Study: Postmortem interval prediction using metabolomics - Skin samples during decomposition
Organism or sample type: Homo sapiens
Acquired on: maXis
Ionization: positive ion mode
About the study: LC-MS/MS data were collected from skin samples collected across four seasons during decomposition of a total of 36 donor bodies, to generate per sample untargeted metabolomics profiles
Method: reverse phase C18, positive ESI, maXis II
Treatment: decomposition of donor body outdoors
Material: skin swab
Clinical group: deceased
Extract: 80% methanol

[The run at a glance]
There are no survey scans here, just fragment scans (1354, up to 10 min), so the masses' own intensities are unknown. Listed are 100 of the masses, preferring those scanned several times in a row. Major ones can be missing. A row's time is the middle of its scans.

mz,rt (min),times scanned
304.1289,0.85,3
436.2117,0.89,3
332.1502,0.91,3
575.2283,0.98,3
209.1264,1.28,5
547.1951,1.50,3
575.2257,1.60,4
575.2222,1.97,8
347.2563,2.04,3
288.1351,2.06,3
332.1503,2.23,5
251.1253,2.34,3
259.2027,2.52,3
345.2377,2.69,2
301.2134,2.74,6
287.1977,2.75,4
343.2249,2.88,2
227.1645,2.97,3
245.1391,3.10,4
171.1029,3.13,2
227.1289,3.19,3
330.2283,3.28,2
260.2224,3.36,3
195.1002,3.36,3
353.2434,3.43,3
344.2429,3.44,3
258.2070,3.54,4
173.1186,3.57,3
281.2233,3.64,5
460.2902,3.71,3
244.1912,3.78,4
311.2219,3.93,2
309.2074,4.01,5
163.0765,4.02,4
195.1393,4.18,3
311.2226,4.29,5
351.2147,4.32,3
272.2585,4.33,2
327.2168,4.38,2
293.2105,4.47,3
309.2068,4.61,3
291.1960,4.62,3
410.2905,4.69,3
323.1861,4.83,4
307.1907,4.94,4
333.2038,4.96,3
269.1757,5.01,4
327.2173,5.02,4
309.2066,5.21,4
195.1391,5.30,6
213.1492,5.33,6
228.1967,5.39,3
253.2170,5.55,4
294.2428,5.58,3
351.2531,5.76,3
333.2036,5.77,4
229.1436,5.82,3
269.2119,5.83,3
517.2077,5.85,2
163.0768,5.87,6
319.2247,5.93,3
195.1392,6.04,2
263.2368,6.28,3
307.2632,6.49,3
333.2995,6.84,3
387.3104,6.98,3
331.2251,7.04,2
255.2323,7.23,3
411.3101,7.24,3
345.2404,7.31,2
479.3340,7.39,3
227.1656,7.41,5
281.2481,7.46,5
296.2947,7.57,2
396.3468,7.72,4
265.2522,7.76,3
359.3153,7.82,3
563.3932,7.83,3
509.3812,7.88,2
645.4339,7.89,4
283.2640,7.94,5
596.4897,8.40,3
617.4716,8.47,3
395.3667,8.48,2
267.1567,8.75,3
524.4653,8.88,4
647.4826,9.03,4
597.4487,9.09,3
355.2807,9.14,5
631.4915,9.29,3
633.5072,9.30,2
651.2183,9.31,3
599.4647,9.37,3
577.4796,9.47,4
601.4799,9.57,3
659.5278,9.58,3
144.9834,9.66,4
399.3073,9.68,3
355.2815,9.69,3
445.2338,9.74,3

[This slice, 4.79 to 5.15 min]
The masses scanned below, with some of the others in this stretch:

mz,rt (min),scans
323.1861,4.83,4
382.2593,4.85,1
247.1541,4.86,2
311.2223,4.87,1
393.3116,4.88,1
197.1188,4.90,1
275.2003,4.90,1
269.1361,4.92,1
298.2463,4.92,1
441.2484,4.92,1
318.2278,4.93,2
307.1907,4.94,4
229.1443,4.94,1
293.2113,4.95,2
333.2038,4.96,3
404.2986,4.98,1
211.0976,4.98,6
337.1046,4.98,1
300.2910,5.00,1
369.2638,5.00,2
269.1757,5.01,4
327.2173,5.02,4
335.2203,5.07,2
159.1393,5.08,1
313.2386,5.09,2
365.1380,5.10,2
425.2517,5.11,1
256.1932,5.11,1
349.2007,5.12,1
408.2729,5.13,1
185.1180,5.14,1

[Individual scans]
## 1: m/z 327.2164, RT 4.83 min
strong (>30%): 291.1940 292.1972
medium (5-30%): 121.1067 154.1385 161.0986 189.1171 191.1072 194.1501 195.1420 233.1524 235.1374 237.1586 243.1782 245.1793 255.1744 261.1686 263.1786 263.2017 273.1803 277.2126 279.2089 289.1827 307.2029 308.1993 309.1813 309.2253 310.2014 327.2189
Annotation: Ion formula probably C18H31O5+. A better scan would help confirm this.

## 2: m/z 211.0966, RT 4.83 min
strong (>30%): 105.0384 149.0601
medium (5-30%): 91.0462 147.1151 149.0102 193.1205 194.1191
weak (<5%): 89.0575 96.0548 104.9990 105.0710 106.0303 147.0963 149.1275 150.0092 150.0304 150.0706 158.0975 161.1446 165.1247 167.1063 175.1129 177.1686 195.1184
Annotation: [M+H]+ of C11H14O4, probably 2-(2-Hydroxyethoxy)ethyl benzoate, O=C(OCCOCCO)c1ccccc1. Likely class: Benzene and substituted derivatives. A better scan would help confirm this.
Structure candidates for C11H14O4 [M+H]+, most likely first: 2-(2-Hydroxyethoxy)ethyl benzoate, O=C(OCCOCCO)c1ccccc1 (0.77); other (0.23)
Assigned peaks: 149.0601 C9H9O2+ (piece *CCOC(=O)c1ccccc1)

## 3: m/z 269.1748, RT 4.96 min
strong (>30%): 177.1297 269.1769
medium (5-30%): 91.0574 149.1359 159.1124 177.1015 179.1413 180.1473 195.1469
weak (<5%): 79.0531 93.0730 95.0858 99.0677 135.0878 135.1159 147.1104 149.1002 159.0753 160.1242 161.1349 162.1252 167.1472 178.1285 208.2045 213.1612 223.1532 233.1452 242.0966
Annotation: Ion formula probably C15H25O4+.

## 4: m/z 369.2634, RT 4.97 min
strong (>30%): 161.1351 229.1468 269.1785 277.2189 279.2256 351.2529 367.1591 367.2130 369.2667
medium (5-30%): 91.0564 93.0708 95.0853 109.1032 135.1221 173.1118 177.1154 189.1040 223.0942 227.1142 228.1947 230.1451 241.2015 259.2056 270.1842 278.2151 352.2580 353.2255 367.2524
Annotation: Ion formula probably C21H37O5+. Much of the strong signal is not assigned to this ion.

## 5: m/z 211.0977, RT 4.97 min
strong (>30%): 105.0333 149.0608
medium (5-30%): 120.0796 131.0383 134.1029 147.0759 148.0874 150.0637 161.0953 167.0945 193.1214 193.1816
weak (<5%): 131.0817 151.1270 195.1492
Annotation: Formula candidates: C11H15O4+, score 0.20. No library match.

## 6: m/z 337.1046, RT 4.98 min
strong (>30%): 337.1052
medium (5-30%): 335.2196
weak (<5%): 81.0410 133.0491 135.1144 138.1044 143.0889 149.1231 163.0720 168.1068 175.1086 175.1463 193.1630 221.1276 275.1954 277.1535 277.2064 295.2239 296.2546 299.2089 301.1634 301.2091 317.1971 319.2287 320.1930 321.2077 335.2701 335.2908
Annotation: Ion formula probably C18H18NaO5+. This ion alone may not settle the call.

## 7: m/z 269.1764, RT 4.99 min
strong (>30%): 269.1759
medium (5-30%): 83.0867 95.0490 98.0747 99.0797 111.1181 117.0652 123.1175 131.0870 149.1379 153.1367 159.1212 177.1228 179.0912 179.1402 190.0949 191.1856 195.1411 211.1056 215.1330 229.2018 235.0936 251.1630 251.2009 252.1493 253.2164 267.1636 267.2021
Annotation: Ion formula probably C15H25O4+. A better scan would help confirm this.

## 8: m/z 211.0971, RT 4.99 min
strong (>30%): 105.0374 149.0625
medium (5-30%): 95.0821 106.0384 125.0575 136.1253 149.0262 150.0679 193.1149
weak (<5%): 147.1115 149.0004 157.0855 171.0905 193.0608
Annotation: The ion is C11H15O4+. A better scan would help confirm this. Much of the strong signal is not assigned to this ion.

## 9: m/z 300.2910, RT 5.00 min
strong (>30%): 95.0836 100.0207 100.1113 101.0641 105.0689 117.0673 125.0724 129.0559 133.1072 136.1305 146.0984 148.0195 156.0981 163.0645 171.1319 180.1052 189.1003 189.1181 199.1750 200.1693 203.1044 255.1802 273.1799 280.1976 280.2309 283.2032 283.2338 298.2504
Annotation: Ion formula probably C18H38NO2+. A better scan would help confirm this. Much of the strong signal is not assigned to this ion.

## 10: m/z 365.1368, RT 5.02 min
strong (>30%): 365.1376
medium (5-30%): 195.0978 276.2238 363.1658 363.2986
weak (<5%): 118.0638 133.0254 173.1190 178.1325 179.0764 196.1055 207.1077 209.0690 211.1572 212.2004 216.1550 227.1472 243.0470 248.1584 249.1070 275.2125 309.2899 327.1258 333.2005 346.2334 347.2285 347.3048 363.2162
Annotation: Ion formula probably C20H22NaO5+. This ion alone may not settle the call.

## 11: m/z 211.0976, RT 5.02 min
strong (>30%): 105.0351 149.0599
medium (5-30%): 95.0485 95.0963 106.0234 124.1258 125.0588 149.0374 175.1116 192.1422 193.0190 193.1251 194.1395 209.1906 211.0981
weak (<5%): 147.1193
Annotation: Ion C11H15O4+, likely [M+H]+ of C11H14O4; structure open. A better scan would help confirm this.
Structure candidates for C11H14O4 [M+H]+, most likely first: 2-(2-Hydroxyethoxy)ethyl benzoate, O=C(OCCOCCO)c1ccccc1 (0.50); other (0.50)
Assigned peaks: 95.0485 C6H7O+; 105.0351 C7H5O+; 125.0588 C7H9O2+ (C4H6O2 lost); 149.0599 C9H9O2+ (C2H6O2 lost); 211.0981 precursor

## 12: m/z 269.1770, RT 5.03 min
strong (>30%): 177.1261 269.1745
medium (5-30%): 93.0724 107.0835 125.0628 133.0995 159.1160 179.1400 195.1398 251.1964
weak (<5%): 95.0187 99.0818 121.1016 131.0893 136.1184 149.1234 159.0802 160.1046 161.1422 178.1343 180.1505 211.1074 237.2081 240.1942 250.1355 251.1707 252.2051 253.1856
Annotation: Ion formula probably C15H25O4+. A better scan would help confirm this.
Assigned peaks: 99.0818 C6H11O+; 121.1016 C9H13+; 133.0995 C10H13+; 159.1160 C12H15+; 177.1261 C12H17O+ (C3H8O3 lost); 195.1398 C12H19O2+ (C3H6O2 lost); 269.1745 precursor

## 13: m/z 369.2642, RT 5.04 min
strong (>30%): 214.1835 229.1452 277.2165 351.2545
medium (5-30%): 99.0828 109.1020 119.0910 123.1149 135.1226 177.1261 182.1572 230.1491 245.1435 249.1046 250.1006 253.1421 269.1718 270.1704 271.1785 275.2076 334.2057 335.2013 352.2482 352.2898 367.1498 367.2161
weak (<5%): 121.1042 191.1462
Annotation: Ion formula probably C21H37O5+. A better scan would help confirm this.
Assigned peaks: 109.1020 C8H13+; 177.1261 C12H17O+; 229.1452 C12H21O4+; 253.1421 C14H21O4+; 277.2165 C18H29O2+ (C3H8O3 lost); 351.2545 C21H35O4+ (H2O lost)

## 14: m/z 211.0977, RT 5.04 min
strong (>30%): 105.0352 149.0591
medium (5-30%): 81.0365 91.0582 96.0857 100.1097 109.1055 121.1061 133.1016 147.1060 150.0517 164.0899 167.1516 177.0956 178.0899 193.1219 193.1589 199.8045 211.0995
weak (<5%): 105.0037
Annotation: Ion formula probably C11H15O4+.

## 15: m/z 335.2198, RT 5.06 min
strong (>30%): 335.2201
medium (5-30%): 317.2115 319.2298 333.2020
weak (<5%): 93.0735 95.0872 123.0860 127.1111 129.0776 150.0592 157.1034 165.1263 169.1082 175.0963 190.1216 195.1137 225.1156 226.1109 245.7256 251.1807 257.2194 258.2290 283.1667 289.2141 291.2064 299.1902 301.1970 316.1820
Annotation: Ion formula probably C20H31O4+. A better scan would help confirm this.

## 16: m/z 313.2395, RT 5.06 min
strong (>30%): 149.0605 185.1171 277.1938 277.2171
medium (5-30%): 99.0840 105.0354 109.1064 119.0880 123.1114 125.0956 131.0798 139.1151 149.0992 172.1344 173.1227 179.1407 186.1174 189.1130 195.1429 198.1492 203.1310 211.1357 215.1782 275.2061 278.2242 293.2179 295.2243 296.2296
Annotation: The ion is C18H33O4+. A better scan would help confirm this.
Assigned peaks: 125.0956 C8H13O+; 149.0605 C9H9O2+; 185.1171 C10H17O3+; 189.1130 C9H17O4+; 215.1782 C16H23+; 277.2171 C18H29O2+ (2 H2O lost); 295.2243 C18H31O3+ (H2O lost)

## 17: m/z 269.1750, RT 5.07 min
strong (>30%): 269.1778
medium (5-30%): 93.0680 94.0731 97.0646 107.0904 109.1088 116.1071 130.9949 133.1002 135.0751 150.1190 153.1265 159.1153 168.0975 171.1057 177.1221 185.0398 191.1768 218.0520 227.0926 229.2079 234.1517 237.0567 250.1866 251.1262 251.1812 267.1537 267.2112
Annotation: Ion formula probably C15H25O4+. A better scan would help confirm this.

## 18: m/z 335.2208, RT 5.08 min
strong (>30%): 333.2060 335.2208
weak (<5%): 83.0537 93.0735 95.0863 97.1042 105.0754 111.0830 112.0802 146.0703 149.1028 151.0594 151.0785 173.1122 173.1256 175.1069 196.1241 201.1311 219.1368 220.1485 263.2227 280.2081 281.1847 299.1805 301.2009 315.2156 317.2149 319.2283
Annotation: Ion formula probably C20H31O4+.

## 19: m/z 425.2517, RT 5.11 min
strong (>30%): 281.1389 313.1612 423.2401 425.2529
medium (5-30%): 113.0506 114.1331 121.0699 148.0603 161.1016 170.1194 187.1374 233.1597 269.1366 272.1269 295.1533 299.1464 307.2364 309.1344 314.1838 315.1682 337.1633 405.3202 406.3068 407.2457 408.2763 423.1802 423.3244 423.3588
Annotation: Neutral losses: H2O to 407.2457. Fragments with one fitting formula: 170.1194 C9H16NO2+. No confident formula. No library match.

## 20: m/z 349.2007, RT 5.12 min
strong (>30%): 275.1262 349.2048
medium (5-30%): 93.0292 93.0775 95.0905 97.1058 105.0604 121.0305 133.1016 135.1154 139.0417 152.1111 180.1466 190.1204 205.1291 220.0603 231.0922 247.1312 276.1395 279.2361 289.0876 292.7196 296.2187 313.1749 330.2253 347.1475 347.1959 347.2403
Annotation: Ion formula probably C20H29O5+.

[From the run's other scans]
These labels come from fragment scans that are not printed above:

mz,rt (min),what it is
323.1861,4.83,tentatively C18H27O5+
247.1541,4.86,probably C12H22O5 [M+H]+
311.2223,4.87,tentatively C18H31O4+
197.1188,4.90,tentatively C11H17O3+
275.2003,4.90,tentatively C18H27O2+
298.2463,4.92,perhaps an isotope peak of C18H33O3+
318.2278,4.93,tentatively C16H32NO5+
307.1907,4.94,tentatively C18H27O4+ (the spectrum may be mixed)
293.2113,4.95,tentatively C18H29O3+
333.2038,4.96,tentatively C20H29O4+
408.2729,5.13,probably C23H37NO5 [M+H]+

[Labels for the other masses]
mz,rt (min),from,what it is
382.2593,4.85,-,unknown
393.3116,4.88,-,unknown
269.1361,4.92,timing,probably [M+Na]+ of the molecule that gives 247.1541 (C12H22O5)
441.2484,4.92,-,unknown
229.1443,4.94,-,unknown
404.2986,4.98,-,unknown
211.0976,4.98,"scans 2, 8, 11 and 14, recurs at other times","likely 2-(2-Hydroxyethoxy)ethyl benzoate, C11H14O4 [M+H]+, usually a lab contaminant (perhaps background, or a peak's tail)"
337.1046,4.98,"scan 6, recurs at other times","tentatively C18H18NaO5+ (perhaps background, or a peak's tail)"
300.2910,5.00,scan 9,tentatively C18H38NO2+ (the spectrum may be mixed)
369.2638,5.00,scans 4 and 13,tentatively C21H37O5+ (the spectrum may be mixed)
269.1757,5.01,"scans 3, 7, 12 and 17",tentatively C15H25O4+
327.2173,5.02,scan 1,tentatively C18H31O5+
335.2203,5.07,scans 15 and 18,tentatively C20H31O4+
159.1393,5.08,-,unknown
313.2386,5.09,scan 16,probably C18H33O4+
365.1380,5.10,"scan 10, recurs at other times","tentatively C20H22NaO5+ (perhaps background, or a peak's tail)"
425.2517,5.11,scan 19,unknown
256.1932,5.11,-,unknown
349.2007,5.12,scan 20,tentatively C20H29O5+
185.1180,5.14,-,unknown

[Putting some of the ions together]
- At 4.86 min, 2 masses probably come from one molecule, C12H22O5: 247.1541 [M+H]+ and 269.1361 [M+Na]+.